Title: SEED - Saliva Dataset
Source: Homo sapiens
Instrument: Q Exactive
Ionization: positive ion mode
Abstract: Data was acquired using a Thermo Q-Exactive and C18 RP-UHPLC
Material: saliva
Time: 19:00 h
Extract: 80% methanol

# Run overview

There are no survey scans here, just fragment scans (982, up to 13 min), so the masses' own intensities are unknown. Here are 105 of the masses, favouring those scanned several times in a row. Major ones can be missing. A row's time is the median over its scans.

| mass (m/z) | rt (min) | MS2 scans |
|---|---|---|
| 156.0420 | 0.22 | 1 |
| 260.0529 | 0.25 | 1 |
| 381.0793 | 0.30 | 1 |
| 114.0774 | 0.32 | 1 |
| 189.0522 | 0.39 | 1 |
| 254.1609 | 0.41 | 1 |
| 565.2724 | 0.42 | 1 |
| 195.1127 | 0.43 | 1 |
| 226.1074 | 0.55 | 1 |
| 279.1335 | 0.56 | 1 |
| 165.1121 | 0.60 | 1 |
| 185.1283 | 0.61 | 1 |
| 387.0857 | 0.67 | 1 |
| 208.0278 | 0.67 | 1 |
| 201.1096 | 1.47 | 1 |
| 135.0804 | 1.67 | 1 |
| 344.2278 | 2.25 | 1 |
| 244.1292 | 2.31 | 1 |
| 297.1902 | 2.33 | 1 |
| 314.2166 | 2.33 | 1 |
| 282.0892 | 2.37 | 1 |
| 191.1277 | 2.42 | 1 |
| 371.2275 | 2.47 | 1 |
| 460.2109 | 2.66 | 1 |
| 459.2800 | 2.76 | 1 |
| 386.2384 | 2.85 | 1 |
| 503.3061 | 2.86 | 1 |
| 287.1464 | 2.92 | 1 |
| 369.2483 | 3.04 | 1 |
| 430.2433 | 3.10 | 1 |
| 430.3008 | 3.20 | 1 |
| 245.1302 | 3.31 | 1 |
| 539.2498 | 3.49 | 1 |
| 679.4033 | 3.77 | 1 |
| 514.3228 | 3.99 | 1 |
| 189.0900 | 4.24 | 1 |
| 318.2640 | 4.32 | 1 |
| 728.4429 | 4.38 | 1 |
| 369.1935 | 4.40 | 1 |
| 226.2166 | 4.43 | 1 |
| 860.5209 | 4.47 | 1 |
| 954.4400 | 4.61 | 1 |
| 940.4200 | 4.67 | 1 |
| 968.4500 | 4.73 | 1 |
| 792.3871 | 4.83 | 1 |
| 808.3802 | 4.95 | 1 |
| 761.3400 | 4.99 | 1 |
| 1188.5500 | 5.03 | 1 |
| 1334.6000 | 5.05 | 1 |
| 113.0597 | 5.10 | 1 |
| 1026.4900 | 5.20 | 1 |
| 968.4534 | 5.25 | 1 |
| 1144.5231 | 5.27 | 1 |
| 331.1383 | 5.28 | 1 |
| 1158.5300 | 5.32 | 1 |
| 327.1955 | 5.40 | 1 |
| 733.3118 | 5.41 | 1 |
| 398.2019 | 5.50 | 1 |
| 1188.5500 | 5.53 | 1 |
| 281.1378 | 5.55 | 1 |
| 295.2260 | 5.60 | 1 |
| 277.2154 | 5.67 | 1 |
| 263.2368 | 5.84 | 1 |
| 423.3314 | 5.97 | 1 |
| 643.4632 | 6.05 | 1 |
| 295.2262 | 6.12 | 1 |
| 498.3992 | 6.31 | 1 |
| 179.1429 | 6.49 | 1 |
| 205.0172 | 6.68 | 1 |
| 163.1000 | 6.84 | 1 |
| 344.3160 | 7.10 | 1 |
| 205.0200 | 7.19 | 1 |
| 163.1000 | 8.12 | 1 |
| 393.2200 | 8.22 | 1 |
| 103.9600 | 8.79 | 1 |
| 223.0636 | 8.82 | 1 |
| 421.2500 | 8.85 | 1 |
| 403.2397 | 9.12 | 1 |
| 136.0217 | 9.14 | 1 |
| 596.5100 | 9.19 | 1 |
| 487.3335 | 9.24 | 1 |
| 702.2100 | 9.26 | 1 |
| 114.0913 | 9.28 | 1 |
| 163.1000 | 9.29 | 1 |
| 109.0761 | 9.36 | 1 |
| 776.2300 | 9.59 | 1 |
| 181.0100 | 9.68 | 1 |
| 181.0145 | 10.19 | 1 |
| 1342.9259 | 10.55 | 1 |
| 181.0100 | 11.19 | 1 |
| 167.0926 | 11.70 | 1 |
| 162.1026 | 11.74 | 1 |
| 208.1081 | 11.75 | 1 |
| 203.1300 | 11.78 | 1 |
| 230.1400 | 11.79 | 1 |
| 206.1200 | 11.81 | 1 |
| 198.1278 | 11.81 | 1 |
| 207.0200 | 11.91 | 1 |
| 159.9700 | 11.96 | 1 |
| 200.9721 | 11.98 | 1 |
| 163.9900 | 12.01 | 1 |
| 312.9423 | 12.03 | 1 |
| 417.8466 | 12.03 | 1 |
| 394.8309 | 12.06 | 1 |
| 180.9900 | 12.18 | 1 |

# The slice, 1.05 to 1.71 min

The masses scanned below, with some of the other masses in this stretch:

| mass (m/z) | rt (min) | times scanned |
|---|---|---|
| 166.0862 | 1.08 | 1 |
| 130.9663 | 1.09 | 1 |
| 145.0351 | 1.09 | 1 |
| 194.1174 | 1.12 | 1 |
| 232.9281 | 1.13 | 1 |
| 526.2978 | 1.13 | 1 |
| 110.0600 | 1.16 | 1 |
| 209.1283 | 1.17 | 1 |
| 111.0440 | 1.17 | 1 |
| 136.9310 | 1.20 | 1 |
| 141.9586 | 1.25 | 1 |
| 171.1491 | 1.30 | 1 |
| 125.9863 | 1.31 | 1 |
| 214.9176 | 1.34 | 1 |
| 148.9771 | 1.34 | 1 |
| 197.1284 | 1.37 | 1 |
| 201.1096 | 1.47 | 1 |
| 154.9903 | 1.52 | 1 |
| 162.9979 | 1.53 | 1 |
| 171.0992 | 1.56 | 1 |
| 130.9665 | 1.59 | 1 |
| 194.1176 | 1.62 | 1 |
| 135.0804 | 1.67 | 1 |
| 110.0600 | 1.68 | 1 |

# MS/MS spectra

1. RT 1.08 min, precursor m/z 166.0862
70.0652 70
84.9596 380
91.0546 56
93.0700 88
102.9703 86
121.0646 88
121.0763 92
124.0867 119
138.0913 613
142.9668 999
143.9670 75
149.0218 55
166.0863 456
Composition C9H12NO2+; not identified further. Some main peaks are unassigned, so the spectrum may be mixed.

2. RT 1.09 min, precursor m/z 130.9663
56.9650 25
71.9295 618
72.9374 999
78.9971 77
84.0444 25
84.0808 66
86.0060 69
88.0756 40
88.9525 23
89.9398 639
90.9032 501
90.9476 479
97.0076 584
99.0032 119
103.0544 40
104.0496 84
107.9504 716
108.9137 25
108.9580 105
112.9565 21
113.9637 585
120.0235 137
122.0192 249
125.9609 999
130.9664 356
Probably not a sample metabolite as such: iron adduct ion, FeC2H5NO2+.

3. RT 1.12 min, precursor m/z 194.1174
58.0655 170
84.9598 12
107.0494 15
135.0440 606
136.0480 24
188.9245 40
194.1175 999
Tentatively (4-carboxyphenyl)methyl-trimethylazanium, C[N+](C)(C)Cc1ccc(C(=O)O)cc1 (C11H16NO2, [M]+).
Ranked candidates for C11H16NO2 [M]+: (4-carboxyphenyl)methyl-trimethylazanium, C[N+](C)(C)Cc1ccc(C(=O)O)cc1: 0.57; (3-carboxyphenyl)methyl-trimethylazanium, C[N+](C)(C)Cc1cccc(C(=O)O)c1: 0.06; other: 0.37
Assigned peaks: 194.1175: C11H16NO2+ (precursor); 135.0440: C8H7O2+; 58.0655: C3H8N+

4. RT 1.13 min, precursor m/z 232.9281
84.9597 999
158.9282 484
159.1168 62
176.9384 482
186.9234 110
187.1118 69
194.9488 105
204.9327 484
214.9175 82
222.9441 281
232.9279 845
Likely inorganic or metal-containing ion.

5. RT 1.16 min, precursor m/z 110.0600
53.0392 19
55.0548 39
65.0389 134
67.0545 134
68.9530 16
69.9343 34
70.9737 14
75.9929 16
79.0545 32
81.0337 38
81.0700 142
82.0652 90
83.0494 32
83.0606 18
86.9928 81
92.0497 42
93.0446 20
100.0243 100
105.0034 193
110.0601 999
Composition C6H8NO+; not identified further. Another ion of the same compound would help confirm this.

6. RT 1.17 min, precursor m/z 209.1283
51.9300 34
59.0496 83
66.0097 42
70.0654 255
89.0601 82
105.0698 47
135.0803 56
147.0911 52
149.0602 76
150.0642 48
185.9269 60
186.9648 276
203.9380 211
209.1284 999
Ion formula probably C11H17N2O2+.
Assigned peaks: 209.1284: C11H17N2O2+ (precursor); 149.0602: C9H9O2+; 147.0911: C9H11N2+; 135.0803: C9H11O+; 105.0698: C8H9+; 70.0654: C4H8N+; 66.0097: C4H2O+•; 59.0496: C3H7O+

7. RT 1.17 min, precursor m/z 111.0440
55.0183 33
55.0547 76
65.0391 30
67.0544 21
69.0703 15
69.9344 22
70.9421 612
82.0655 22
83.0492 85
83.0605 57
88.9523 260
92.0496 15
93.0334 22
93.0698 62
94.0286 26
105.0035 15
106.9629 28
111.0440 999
Likely formula C6H6O2 ([M+H]+, ion C6H7O2+).

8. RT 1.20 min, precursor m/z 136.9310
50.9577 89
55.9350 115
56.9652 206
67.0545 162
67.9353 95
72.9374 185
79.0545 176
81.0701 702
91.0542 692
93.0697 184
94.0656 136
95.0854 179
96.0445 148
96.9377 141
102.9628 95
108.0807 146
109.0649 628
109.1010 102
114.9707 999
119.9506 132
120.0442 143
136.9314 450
Losses from the precursor: HPO3 to 56.9652. Formula: undetermined. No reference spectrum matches.

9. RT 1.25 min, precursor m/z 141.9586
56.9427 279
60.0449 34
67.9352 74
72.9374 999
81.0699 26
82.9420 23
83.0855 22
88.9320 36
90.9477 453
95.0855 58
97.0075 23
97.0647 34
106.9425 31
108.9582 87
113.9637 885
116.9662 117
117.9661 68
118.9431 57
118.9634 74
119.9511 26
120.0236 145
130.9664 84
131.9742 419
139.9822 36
Likely inorganic or metal-containing ion.

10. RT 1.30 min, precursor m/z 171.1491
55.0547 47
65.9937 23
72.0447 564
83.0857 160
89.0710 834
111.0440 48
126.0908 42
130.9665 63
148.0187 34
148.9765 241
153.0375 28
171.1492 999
Likely formula C9H18N2O ([M+H]+, ion C9H19N2O+).
Ranked candidates for C9H18N2O [M+H]+: 3-Cyclohexyl-1,1-dimethylurea, CN(C)C(=O)NC1CCCCC1: 0.14; other: 0.86
Assigned peaks: 171.1492: C9H19N2O+ (precursor); 126.0908: C7H12NO+; 89.0710: C3H9N2O+; 83.0857: C6H11+; 72.0447: C3H6NO+; 55.0547: C4H7+

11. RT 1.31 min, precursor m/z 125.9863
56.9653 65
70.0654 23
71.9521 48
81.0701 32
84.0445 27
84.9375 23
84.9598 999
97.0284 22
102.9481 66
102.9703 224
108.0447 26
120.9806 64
Probably not a sample metabolite as such: calcium adduct ion, CaC3H4NO2+.

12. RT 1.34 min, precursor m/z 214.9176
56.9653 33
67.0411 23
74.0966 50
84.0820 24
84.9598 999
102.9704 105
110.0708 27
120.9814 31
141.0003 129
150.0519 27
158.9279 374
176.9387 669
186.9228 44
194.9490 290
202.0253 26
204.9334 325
Likely inorganic or metal-containing ion.

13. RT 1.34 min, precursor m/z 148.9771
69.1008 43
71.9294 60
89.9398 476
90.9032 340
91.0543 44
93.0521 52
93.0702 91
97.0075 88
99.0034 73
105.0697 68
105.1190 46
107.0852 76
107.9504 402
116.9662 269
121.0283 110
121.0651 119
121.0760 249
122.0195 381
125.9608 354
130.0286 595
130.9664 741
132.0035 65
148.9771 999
Likely inorganic or metal-containing ion.

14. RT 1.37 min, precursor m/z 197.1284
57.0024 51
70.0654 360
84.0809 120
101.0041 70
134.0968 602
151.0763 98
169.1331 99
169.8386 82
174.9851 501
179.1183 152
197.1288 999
Tentatively alpha-Amino-1H-pyrrole-1-hexanoic acid, NC(CCCCn1cccc1)C(=O)O (C10H16N2O2, [M+H]+).
Ranked candidates for C10H16N2O2 [M+H]+: alpha-Amino-1H-pyrrole-1-hexanoic acid, NC(CCCCn1cccc1)C(=O)O: 0.52; Amyclenomycin, NC1C=CC(CCC(N)C(=O)O)C=C1: 0.04; other: 0.44
Assigned peaks: 197.1288: C10H17N2O2+ (precursor); 179.1183: C10H15N2O+; 169.1331: C9H17N2O+; 151.0763: C9H11O2+; 134.0968: C9H12N+; 84.0809: C5H10N+; 70.0654: C4H8N+

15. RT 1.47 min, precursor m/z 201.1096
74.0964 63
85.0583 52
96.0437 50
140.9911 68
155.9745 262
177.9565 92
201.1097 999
Likely inorganic or metal-containing ion. A better scan would help confirm this.

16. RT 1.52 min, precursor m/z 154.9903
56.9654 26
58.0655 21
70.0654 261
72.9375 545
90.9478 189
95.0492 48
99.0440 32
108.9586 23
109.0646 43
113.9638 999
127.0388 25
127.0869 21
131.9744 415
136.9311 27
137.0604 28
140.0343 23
Likely inorganic or metal-containing ion.

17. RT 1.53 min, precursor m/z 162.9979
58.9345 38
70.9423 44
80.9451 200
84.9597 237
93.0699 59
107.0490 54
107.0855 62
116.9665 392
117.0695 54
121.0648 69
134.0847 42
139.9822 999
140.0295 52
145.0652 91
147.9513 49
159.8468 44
Likely inorganic or metal-containing ion.

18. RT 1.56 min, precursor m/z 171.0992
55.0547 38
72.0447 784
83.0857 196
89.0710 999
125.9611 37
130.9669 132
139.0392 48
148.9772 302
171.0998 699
Ion formula probably C7H16NaO3+. Another ion of the same compound would help confirm this.

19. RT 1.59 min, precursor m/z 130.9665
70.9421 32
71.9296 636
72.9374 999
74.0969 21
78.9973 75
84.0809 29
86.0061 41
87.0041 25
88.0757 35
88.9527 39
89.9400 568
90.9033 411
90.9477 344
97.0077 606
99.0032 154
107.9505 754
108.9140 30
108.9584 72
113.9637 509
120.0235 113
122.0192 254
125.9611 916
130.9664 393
Probably not a sample metabolite as such: iron adduct ion, FeC2H5NO2+.

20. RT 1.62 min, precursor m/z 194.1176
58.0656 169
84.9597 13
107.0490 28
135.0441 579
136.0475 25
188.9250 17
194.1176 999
Tentatively (4-carboxyphenyl)methyl-trimethylazanium, C[N+](C)(C)Cc1ccc(C(=O)O)cc1 (C11H16NO2, [M]+).
Ranked candidates for C11H16NO2 [M]+: (4-carboxyphenyl)methyl-trimethylazanium, C[N+](C)(C)Cc1ccc(C(=O)O)cc1: 0.58; (3-carboxyphenyl)methyl-trimethylazanium, C[N+](C)(C)Cc1cccc(C(=O)O)c1: 0.06; other: 0.36
Assigned peaks: 194.1176: C11H16NO2+ (precursor); 135.0441: C8H7O2+; 107.0490: C7H7O+; 58.0656: C3H8N+

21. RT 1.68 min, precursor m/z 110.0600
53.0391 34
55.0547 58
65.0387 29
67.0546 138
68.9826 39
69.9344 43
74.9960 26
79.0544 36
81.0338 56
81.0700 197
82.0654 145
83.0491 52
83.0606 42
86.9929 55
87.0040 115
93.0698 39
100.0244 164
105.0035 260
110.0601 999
Composition C6H8NO+; not identified further.

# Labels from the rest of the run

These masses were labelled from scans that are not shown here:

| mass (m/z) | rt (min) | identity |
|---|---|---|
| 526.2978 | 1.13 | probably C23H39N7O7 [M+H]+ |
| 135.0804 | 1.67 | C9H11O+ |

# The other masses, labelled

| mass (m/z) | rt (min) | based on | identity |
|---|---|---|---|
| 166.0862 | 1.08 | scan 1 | probably C9H12NO2+ (the spectrum may be mixed) |
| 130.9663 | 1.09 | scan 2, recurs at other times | probably an iron adduct ion (perhaps background, or a peak's tail) |
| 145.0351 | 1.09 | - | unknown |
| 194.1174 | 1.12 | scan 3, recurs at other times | tentatively (4-carboxyphenyl)methyl-trimethylazanium, C11H16NO2 [M]+, usually a lab contaminant (perhaps background, or a peak's tail) |
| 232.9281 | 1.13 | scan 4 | probably an inorganic or metal-containing ion |
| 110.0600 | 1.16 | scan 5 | probably C6H8NO+ |
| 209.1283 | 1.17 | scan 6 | tentatively C11H17N2O2+ |
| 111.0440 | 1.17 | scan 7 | probably C6H6O2 [M+H]+ |
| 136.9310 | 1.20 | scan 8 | unknown |
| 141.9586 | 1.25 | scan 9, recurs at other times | probably an inorganic or metal-containing ion (perhaps background, or a peak's tail) |
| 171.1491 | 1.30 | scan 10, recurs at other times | probably C9H18N2O [M+H]+ (perhaps background, or a peak's tail) |
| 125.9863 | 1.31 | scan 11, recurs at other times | probably a calcium adduct ion (perhaps background, or a peak's tail) |
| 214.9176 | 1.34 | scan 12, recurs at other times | probably an inorganic or metal-containing ion (perhaps background, or a peak's tail) |
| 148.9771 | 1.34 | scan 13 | probably an inorganic or metal-containing ion |
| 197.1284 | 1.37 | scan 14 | tentatively alpha-Amino-1H-pyrrole-1-hexanoic acid, C10H16N2O2 [M+H]+ |
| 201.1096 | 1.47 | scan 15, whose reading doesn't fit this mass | unknown |
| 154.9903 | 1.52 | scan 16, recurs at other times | probably an inorganic or metal-containing ion (perhaps background, or a peak's tail) |
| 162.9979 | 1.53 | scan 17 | probably an inorganic or metal-containing ion |
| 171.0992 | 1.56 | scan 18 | tentatively C7H16NaO3+ |
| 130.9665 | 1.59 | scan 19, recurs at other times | probably an iron adduct ion (perhaps background, or a peak's tail) |
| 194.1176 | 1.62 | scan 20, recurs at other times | tentatively (4-carboxyphenyl)methyl-trimethylazanium, C11H16NO2 [M]+, usually a lab contaminant (perhaps background, or a peak's tail) |
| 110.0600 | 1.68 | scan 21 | probably C6H8NO+ |